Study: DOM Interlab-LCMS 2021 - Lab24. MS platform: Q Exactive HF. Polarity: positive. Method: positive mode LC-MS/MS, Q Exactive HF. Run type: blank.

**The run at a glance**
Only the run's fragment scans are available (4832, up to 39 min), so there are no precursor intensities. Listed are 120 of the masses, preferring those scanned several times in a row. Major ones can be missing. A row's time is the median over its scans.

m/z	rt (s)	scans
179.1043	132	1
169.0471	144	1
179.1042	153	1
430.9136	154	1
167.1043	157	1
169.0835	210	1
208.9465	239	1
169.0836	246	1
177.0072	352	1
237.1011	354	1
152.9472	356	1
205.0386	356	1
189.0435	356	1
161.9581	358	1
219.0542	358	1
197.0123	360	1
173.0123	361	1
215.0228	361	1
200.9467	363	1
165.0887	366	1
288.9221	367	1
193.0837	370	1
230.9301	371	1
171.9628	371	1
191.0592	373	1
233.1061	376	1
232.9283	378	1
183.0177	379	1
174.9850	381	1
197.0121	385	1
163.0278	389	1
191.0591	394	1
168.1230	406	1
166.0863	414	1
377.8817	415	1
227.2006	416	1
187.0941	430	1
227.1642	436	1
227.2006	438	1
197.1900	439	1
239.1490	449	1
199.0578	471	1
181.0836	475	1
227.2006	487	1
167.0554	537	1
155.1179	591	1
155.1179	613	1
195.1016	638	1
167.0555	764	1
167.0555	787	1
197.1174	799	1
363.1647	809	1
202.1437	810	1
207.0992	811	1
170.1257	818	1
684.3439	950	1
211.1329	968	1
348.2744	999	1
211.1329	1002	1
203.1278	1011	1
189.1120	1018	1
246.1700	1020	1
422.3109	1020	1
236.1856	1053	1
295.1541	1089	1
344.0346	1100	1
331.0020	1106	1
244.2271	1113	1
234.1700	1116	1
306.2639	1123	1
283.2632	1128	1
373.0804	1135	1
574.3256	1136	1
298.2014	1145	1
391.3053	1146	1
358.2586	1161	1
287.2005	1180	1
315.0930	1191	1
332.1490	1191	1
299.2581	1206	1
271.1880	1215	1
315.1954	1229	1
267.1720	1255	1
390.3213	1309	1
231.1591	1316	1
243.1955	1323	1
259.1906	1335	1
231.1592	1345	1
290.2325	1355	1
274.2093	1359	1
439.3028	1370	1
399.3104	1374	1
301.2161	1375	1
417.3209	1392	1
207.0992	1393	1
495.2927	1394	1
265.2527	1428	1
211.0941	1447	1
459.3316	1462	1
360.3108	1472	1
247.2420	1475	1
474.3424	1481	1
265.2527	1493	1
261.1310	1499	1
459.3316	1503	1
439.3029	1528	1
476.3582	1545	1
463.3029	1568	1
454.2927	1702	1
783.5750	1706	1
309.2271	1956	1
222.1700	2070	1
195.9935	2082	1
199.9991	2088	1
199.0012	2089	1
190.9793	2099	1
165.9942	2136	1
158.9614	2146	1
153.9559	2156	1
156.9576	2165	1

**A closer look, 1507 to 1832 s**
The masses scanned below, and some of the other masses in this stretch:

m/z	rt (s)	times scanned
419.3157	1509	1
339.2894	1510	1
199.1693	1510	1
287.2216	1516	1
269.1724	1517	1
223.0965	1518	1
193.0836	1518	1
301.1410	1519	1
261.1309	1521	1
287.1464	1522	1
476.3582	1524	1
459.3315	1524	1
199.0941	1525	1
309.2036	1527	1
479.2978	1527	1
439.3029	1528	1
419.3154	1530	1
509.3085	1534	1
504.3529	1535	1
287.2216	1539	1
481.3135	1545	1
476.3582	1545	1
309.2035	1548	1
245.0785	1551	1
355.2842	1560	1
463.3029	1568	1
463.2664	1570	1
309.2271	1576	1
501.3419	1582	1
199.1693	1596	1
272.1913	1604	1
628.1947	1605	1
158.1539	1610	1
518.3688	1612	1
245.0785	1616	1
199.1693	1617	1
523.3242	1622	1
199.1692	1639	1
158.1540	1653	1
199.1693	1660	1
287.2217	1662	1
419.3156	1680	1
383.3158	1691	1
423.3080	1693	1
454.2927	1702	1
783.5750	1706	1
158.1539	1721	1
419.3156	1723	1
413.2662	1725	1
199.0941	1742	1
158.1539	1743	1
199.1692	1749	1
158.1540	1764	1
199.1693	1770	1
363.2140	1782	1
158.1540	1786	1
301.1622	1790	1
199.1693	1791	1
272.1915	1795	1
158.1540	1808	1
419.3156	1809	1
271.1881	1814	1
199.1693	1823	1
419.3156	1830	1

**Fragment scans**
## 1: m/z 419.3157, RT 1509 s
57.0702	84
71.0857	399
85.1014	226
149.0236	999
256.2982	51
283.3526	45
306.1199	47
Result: Level 4: C26H43O4+.
Annotated peaks: 149.0236: C8H5O3+; 85.1014: C6H13+; 71.0857: C5H11+; 57.0702: C4H9+

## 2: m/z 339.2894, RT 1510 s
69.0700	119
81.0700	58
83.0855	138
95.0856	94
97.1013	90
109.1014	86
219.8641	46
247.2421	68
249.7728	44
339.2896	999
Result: Likely formula C21H40O4 ([M+H-H2O]+, ion C21H39O3+). (p = 0.78). Class: Glycerolipids.
Annotated peaks: 339.2896: C21H39O3+ (precursor); 247.2421: C18H31+ loss of C3H8O3; 109.1014: C8H13+; 97.1013: C7H13+; 95.0856: C7H11+; 83.0855: C6H11+; 81.0700: C6H9+; 69.0700: C5H9+

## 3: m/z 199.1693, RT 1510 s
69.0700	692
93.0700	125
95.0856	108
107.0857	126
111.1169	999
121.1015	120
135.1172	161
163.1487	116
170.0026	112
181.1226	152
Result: Likely formula C12H22O2 ([M+H]+, ion C12H23O2+). (p = 0.81).
Ranked candidates for C12H22O2 [M+H]+: oct-7-enyl butanoate, C=CCCCCCCOC(=O)CCC: 15%; CCCCC=CCCOC(=O)C(C)C (in silico): 3%; something else: 82%
Annotated peaks: 163.1487: C12H19+ loss of 2 H2O; 135.1172: C10H15+; 121.1015: C9H13+; 111.1169: C8H15+ loss of C4H8O2; 107.0857: C8H11+; 95.0856: C7H11+ loss of C5H12O2; 93.0700: C7H9+; 69.0700: C5H9+ loss of C7H14O2

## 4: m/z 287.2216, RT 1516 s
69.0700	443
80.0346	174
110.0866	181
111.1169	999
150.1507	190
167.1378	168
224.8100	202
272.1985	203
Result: Tentatively 2,2,4-Trimethyl-1,3-pentadienol diisobutyrate, CC(C)C(=O)OCC(C)(C)C(OC(=O)C(C)C)C(C)C (C16H30O4, [M+H]+). (p = 0.66). Class: Carboxylic acids and derivatives.
Ranked candidates for C16H30O4 [M+H]+: 2,2,4-Trimethyl-1,3-pentadienol diisobutyrate, CC(C)C(=O)OCC(C)(C)C(OC(=O)C(C)C)C(C)C: 66%; something else: 34%
Annotated peaks: 111.1169: C8H15+ loss of C8H16O4; 69.0700: C5H9+

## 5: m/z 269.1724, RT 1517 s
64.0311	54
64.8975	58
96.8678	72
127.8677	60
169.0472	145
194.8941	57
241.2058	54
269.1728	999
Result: A weak lead: MG 10:0, C13H26O4, [M+Na]+.

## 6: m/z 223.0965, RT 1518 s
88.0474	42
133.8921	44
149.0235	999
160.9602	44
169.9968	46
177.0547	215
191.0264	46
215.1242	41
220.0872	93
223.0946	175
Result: Likely formula C12H14O4 ([M+H]+, ion C12H15O4+). (p = 0.92).
Ranked candidates for C12H14O4 [M+H]+: Diethyl phthalate, CCOC(=O)c1ccccc1C(=O)OCC: 39%; something else: 61%
Annotated peaks: 223.0946: C12H15O4+ (precursor); 177.0547: C10H9O3+ loss of C2H6O; 149.0235: C8H5O3+ loss of C4H10O

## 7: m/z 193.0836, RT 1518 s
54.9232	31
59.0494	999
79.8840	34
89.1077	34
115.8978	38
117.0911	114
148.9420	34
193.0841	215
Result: Small ions: 117.0911 C6H13O2+, 59.0494 C3H7O+. No confident formula. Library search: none.

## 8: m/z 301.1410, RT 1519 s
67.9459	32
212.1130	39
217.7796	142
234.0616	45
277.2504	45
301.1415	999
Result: The ion is C16H22NaO4+. This ion alone may not settle the call.

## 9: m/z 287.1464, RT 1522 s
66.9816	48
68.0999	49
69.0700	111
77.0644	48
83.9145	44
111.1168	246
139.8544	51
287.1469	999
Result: Small ions: 111.1168 C8H15+, 69.0700 C5H9+. Formula candidates: C18H23OS+ 0.23. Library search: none.

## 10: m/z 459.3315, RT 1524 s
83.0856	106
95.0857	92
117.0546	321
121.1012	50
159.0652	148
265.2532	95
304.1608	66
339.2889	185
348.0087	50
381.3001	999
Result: Likely formula C25H46O7 ([M+H]+, ion C25H47O7+). (p = 0.97).
Ranked candidates for C25H46O7 [M+H]+: CCCCCCCCCCCCCCCC(CC(=O)OC(CO)COC(C)=O)OC(C)=O: 9%; something else: 91%
Annotated peaks: 381.3001: C23H41O4+ loss of C2H6O3; 339.2889: C21H39O3+ loss of C4H8O4; 265.2532: C18H33O+ loss of C7H14O6; 159.0652: C7H11O4+; 121.1012: C9H13+; 117.0546: C5H9O3+; 95.0857: C7H11+; 83.0856: C6H11+

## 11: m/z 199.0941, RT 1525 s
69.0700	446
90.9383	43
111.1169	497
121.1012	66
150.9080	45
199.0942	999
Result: Best ion formula, uncertain: C8H16NaO4+. (p = 0.68).
Annotated peaks: 199.0942: C8H16NaO4+ (precursor); 69.0700: C5H9+ loss of C3H7NaO4

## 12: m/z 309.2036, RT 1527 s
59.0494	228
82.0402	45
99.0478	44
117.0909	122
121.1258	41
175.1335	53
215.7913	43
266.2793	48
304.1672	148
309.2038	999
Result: Tentatively 2,2,4-Trimethyl-1,3-pentadienol diisobutyrate, CC(C)C(=O)OCC(C)(C)C(OC(=O)C(C)C)C(C)C or a related isomer (C16H30O4, [M+Na]+). This ion alone may not settle the call. (p = 0.52).
Annotated peaks: 309.2038: C16H30NaO4+ (precursor); 175.1335: C9H19O3+ loss of C7H11NaO; 117.0909: C6H13O2+ loss of C10H17NaO2; 59.0494: C3H7O+

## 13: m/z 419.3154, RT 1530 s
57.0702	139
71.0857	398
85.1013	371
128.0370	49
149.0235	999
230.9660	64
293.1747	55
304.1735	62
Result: Formula only (level 4): ion C26H43O4+; adduct uncertain.
Annotated peaks: 293.1747: C17H25O4+ loss of C9H18; 149.0235: C8H5O3+; 85.1013: C6H13+; 71.0857: C5H11+; 57.0702: C4H9+

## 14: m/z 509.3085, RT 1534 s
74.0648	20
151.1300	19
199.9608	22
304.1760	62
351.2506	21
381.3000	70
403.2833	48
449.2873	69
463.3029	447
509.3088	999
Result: Likely formula C26H46O8 ([M+Na]+, ion C26H46NaO8+). (p = 0.97).
Annotated peaks: 509.3088: C26H46NaO8+ (precursor); 463.3029: C25H44NaO6+ loss of CH2O2; 449.2873: C24H42NaO6+ loss of C2H4O2; 403.2833: C23H40NaO4+ loss of C3H6O4; 381.3000: C23H41O4+ loss of C3H5NaO4; 351.2506: C19H36NaO4+ loss of C7H10O4

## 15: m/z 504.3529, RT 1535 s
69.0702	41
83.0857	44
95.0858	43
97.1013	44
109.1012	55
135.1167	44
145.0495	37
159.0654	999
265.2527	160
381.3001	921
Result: Comes out with scan 14, and the two masses fit one molecule, C26H46O8, as [M+Na]+ there and [M+NH4]+ here. So this ion is probably C26H50NO8+.
Annotated peaks: 381.3001: C23H41O4+ loss of C3H9NO4; 265.2527: C18H33O+; 159.0654: C7H11O4+; 135.1167: C10H15+; 109.1012: C8H13+; 97.1013: C7H13+; 95.0858: C7H11+; 83.0857: C6H11+; 69.0702: C5H9+

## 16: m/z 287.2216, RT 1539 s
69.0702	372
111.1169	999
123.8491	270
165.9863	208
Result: Tentatively 2,2,4-Trimethyl-1,3-pentadienol diisobutyrate, CC(C)C(=O)OCC(C)(C)C(OC(=O)C(C)C)C(C)C (C16H30O4, [M+H]+). (p = 0.66). Class: Carboxylic acids and derivatives.
Ranked candidates for C16H30O4 [M+H]+: 2,2,4-Trimethyl-1,3-pentadienol diisobutyrate, CC(C)C(=O)OCC(C)(C)C(OC(=O)C(C)C)C(C)C: 66%; 2,4,4-trimethylpentane-1,3-diyl bis(2-methylpropanoate), CC(C)C(=O)OCC(C)C(OC(=O)C(C)C)C(C)(C)C: 3%; something else: 31%
Annotated peaks: 111.1169: C8H15+ loss of C8H16O4; 69.0702: C5H9+

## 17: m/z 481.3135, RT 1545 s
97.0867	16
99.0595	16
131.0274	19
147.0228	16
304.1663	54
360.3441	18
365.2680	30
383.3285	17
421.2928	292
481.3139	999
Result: Likely formula C25H46O7 ([M+Na]+, ion C25H46NaO7+). This ion alone may not settle the call. (p = 0.93).
Annotated peaks: 481.3139: C25H46NaO7+ (precursor); 421.2928: C23H42NaO5+ loss of C2H4O2; 365.2680: C22H37O4+

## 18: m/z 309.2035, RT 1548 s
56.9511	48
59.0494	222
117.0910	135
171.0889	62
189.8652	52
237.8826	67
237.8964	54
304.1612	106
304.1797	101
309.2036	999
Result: Small ions: 117.0910 C6H13O2+, 59.0494 C3H7O+. No confident formula. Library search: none.

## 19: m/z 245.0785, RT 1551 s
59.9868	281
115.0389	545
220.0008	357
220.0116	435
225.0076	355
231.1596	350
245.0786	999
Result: The ion is C12H14NaO4+. This ion alone may not settle the call.

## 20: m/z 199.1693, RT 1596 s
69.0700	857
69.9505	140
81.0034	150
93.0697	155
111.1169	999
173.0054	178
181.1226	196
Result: Likely formula C12H22O2 ([M+H]+, ion C12H23O2+). (p = 0.96).
Ranked candidates for C12H22O2 [M+H]+: 1-Octen-3-yl butyrate, C=CC(CCCCC)OC(=O)CCC: 33%; something else: 67%
Annotated peaks: 111.1169: C8H15+ loss of C4H8O2; 93.0697: C7H9+; 69.0700: C5H9+ loss of C7H14O2

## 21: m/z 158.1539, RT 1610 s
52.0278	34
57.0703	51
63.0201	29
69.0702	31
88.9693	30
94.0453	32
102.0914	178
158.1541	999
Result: Likely formula C9H19NO ([M+H]+, ion C9H20NO+). (p = 0.95).
Ranked candidates for C9H19NO [M+H]+: N,N-dibutylformamide, CCCCN(C=O)CCCC: 28%; N-tert-butyl-2,2-dimethylpropanamide, CC(C)(C)NC(=O)C(C)(C)C: 4%; N-butyl-N-(2-methylpropyl)formamide, CCCCN(C=O)CC(C)C: 4%; something else: 64%
Annotated peaks: 158.1541: C9H20NO+ (precursor); 102.0914: C5H12NO+ loss of C4H8; 69.0702: C5H9+ loss of C4H11NO; 57.0703: C4H9+ loss of C5H11NO

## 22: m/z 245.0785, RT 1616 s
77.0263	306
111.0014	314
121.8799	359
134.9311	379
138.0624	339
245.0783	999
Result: The ion is C12H14NaO4+. This ion alone may not settle the call.

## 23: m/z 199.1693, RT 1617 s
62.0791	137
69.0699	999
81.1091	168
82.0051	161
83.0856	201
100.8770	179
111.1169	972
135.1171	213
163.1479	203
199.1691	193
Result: The ion is C12H23O2+. (p = 1.00).
Annotated peaks: 199.1691: C12H23O2+ (precursor); 163.1479: C12H19+ loss of 2 H2O; 135.1171: C10H15+; 111.1169: C8H15+ loss of C4H8O2; 83.0856: C6H11+ loss of C6H12O2; 69.0699: C5H9+ loss of C7H14O2

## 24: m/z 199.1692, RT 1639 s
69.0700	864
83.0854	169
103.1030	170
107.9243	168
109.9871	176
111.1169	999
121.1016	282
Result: The ion is C12H23O2+. (p = 1.00).
Annotated peaks: 121.1016: C9H13+; 111.1169: C8H15+ loss of C4H8O2; 83.0854: C6H11+ loss of C6H12O2; 69.0700: C5H9+ loss of C7H14O2

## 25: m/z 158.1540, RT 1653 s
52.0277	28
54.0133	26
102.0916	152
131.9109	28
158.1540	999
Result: Likely formula C9H19NO ([M+H]+, ion C9H20NO+). (p = 0.92).
Annotated peaks: 158.1540: C9H20NO+ (precursor); 102.0916: C5H12NO+ loss of C4H8

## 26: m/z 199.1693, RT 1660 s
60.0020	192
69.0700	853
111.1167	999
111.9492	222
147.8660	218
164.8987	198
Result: Likely formula C12H22O2 ([M+H]+, ion C12H23O2+). (p = 0.96).
Annotated peaks: 111.1167: C8H15+ loss of C4H8O2; 69.0700: C5H9+ loss of C7H14O2

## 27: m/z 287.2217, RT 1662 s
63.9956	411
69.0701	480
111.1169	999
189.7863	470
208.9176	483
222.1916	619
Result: Tentatively 2,2,4-Trimethyl-1,3-pentadienol diisobutyrate, CC(C)C(=O)OCC(C)(C)C(OC(=O)C(C)C)C(C)C (C16H30O4, [M+H]+).

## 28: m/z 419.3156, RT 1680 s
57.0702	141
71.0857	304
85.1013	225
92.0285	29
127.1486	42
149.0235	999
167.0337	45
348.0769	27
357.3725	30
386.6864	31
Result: Formula C26H42O4 ([M+H]+), rings plus double bonds: 6. No structure assigned.
Annotated peaks: 167.0337: C8H7O4+; 149.0235: C8H5O3+; 127.1486: C9H19+; 85.1013: C6H13+; 71.0857: C5H11+; 57.0702: C4H9+

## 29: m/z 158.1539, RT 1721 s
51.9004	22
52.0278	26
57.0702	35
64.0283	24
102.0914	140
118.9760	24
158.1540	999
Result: Likely formula C9H19NO ([M+H]+, ion C9H20NO+). (p = 0.95).
Ranked candidates for C9H19NO [M+H]+: N,N-dibutylformamide, CCCCN(C=O)CCCC: 28%; N-tert-butyl-2,2-dimethylpropanamide, CC(C)(C)NC(=O)C(C)(C)C: 4%; something else: 68%
Annotated peaks: 158.1540: C9H20NO+ (precursor); 102.0914: C5H12NO+ loss of C4H8; 57.0702: C4H9+ loss of C5H11NO

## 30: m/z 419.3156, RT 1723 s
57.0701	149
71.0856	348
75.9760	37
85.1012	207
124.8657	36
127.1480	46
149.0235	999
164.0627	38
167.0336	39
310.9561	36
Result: Precursor ion composition C26H43O4+; no structure assigned.
Annotated peaks: 149.0235: C8H5O3+; 127.1480: C9H19+; 85.1012: C6H13+; 71.0856: C5H11+; 57.0701: C4H9+

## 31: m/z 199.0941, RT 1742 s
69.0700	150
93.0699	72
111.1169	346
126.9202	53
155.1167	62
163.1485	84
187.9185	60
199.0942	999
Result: Best ion formula, uncertain: C8H16NaO4+. (p = 0.68).
Annotated peaks: 199.0942: C8H16NaO4+ (precursor); 93.0699: C7H9+; 69.0700: C5H9+ loss of C3H7NaO4

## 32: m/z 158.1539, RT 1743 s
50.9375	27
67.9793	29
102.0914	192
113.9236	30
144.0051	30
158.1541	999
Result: Likely formula C9H19NO ([M+H]+, ion C9H20NO+). (p = 0.91).
Annotated peaks: 158.1541: C9H20NO+ (precursor); 102.0914: C5H12NO+ loss of C4H8

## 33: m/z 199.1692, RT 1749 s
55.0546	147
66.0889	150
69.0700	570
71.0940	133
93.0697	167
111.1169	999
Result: Likely formula C12H22O2 ([M+H]+, ion C12H23O2+). (p = 0.97).
Ranked candidates for C12H22O2 [M+H]+: 1-Octen-3-yl butyrate, C=CC(CCCCC)OC(=O)CCC: 44%; something else: 56%
Annotated peaks: 111.1169: C8H15+ loss of C4H8O2; 93.0697: C7H9+; 69.0700: C5H9+ loss of C7H14O2; 55.0546: C4H7+ loss of C8H16O2

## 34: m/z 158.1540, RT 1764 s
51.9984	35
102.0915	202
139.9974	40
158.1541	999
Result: Likely formula C9H19NO ([M+H]+, ion C9H20NO+). (p = 0.92).
Annotated peaks: 158.1541: C9H20NO+ (precursor); 102.0915: C5H12NO+ loss of C4H8

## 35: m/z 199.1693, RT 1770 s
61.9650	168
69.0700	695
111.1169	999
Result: Likely formula C12H22O2 ([M+H]+, ion C12H23O2+). (p = 0.85).
Ranked candidates for C12H22O2 [M+H]+: 1-Octen-3-yl butyrate, C=CC(CCCCC)OC(=O)CCC: 31%; something else: 69%
Annotated peaks: 111.1169: C8H15+ loss of C4H8O2; 69.0700: C5H9+ loss of C7H14O2

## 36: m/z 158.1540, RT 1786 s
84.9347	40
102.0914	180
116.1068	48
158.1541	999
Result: Likely formula C9H19NO ([M+H]+, ion C9H20NO+). (p = 0.91).
Annotated peaks: 158.1541: C9H20NO+ (precursor); 116.1068: C6H14NO+ loss of C3H6; 102.0914: C5H12NO+ loss of C4H8

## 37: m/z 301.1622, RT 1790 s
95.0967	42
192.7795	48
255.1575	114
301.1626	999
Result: Best ion formula, uncertain: C13H26NaO6+. (p = 0.61).
Annotated peaks: 301.1626: C13H26NaO6+ (precursor); 255.1575: C12H24NaO4+ loss of CH2O2

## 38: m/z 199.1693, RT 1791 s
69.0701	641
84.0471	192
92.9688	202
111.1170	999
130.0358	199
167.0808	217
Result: Likely formula C12H22O2 ([M+H]+, ion C12H23O2+). (p = 0.96).
Ranked candidates for C12H22O2 [M+H]+: 1-Octen-3-yl butyrate, C=CC(CCCCC)OC(=O)CCC: 33%; something else: 67%
Annotated peaks: 111.1170: C8H15+ loss of C4H8O2; 69.0701: C5H9+ loss of C7H14O2

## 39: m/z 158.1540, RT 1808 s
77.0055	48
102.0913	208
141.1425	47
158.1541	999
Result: Likely formula C9H19NO ([M+H]+, ion C9H20NO+). (p = 0.91).
Annotated peaks: 158.1541: C9H20NO+ (precursor); 102.0913: C5H12NO+ loss of C4H8

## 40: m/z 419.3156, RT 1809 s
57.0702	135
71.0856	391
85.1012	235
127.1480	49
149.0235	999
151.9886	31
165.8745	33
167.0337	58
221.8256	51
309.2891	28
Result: Level 4: C26H43O4+.
Annotated peaks: 167.0337: C8H7O4+; 149.0235: C8H5O3+; 127.1480: C9H19+; 85.1012: C6H13+; 71.0856: C5H11+; 57.0702: C4H9+

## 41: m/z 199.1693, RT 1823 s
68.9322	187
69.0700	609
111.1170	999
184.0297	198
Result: Likely formula C12H22O2 ([M+H]+, ion C12H23O2+). (p = 0.90).
Ranked candidates for C12H22O2 [M+H]+: 1-Octen-3-yl butyrate, C=CC(CCCCC)OC(=O)CCC: 34%; something else: 66%
Annotated peaks: 111.1170: C8H15+ loss of C4H8O2; 69.0700: C5H9+ loss of C7H14O2

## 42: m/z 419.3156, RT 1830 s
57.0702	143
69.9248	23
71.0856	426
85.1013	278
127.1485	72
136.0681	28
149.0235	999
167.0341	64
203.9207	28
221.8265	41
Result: Level 4: C26H43O4+.
Annotated peaks: 167.0341: C8H7O4+; 149.0235: C8H5O3+; 127.1485: C9H19+; 85.1013: C6H13+; 71.0856: C5H11+; 57.0702: C4H9+

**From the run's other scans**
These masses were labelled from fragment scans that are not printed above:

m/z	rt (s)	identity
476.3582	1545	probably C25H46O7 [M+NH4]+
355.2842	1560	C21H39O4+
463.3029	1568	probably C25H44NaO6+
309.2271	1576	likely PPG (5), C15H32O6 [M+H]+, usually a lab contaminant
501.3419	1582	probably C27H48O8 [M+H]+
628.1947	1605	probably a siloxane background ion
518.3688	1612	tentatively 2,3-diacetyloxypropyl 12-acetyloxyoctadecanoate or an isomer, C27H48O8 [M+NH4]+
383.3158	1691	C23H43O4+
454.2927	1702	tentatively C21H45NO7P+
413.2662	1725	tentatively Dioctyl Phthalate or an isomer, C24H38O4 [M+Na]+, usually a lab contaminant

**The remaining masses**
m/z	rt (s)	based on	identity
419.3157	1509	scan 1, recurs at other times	C26H43O4+ (perhaps background, or a peak's tail)
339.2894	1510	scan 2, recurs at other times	probably C21H40O4 [M+H-H2O]+ (perhaps background, or a peak's tail)
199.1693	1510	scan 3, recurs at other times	probably C12H22O2 [M+H]+ (perhaps background, or a peak's tail)
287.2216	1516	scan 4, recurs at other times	tentatively 2,2,4-Trimethyl-1,3-pentadienol diisobutyrate, C16H30O4 [M+H]+, usually a lab contaminant (perhaps background, or a peak's tail)
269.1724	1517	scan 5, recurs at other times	tentatively MG 10:0, C13H26O4 [M+Na]+ (perhaps background, or a peak's tail)
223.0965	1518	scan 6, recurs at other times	probably C12H14O4 [M+H]+ (perhaps background, or a peak's tail)
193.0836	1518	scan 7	unknown
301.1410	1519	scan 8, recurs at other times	probably C16H22NaO4+ (perhaps background, or a peak's tail)
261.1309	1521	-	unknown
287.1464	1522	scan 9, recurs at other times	unknown (perhaps background, or a peak's tail)
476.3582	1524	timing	probably [M+NH4]+ of the molecule that gives 459.3315 (C25H46O7)
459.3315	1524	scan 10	probably C25H46O7 [M+H]+
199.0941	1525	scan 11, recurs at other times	tentatively C8H16NaO4+ (perhaps background, or a peak's tail)
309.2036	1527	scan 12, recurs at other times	tentatively 2,2,4-Trimethyl-1,3-pentadienol diisobutyrate or an isomer, C16H30O4 [M+Na]+, usually a lab contaminant (perhaps background, or a peak's tail)
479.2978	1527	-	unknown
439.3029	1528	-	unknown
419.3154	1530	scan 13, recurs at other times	C26H43O4+ (perhaps background, or a peak's tail)
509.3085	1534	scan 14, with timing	probably [M+Na]+ of the molecule that gives 504.3529 (C26H46O8)
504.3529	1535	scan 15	probably C26H46O8 [M+NH4]+
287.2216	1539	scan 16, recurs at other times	tentatively 2,2,4-Trimethyl-1,3-pentadienol diisobutyrate, C16H30O4 [M+H]+, usually a lab contaminant (perhaps background, or a peak's tail)
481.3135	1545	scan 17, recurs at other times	probably C25H46O7 [M+Na]+ (perhaps background, or a peak's tail)
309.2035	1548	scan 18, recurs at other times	unknown (perhaps background, or a peak's tail)
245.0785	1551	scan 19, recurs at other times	probably C12H14NaO4+ (perhaps background, or a peak's tail)
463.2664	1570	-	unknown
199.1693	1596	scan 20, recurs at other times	probably C12H22O2 [M+H]+ (perhaps background, or a peak's tail)
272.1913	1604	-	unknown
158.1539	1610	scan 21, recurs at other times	probably C9H19NO [M+H]+ (perhaps background, or a peak's tail)
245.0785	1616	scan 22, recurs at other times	probably C12H14NaO4+ (perhaps background, or a peak's tail)
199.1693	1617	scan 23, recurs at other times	C12H23O2+ (perhaps background, or a peak's tail)
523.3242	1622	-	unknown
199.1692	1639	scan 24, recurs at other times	C12H23O2+ (perhaps background, or a peak's tail)
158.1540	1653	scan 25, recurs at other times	probably C9H19NO [M+H]+ (perhaps background, or a peak's tail)
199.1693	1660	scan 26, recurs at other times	probably C12H22O2 [M+H]+ (perhaps background, or a peak's tail)
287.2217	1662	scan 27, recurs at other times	tentatively 2,2,4-Trimethyl-1,3-pentadienol diisobutyrate, C16H30O4 [M+H]+, usually a lab contaminant (perhaps background, or a peak's tail)
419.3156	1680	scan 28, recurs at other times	probably C26H42O4 [M+H]+ (perhaps background, or a peak's tail)
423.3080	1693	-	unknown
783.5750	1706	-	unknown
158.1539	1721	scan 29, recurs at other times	probably C9H19NO [M+H]+ (perhaps background, or a peak's tail)
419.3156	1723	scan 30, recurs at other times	C26H43O4+ (perhaps background, or a peak's tail)
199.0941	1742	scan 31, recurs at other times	tentatively C8H16NaO4+ (perhaps background, or a peak's tail)
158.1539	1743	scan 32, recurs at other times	probably C9H19NO [M+H]+ (perhaps background, or a peak's tail)
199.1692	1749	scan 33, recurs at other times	probably C12H22O2 [M+H]+ (perhaps background, or a peak's tail)
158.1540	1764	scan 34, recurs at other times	probably C9H19NO [M+H]+ (perhaps background, or a peak's tail)
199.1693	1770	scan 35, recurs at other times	probably C12H22O2 [M+H]+ (perhaps background, or a peak's tail)
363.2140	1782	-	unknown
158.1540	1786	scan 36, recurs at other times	probably C9H19NO [M+H]+ (perhaps background, or a peak's tail)
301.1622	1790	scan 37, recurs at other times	tentatively C13H26NaO6+ (perhaps background, or a peak's tail)
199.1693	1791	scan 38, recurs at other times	probably C12H22O2 [M+H]+ (perhaps background, or a peak's tail)
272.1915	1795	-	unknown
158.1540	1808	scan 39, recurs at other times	probably C9H19NO [M+H]+ (perhaps background, or a peak's tail)
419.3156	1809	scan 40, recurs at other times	C26H43O4+ (perhaps background, or a peak's tail)
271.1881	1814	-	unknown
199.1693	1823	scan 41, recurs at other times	probably C12H22O2 [M+H]+ (perhaps background, or a peak's tail)
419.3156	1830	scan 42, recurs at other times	C26H43O4+ (perhaps background, or a peak's tail)

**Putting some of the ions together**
- At 1524 s, 2 masses probably come from one molecule, C25H46O7: 459.3315 [M+H]+ and 476.3582 [M+NH4]+.
- At 1535 s, 2 masses probably come from one molecule, C26H46O8: 504.3529 [M+NH4]+ and 509.3085 [M+Na]+.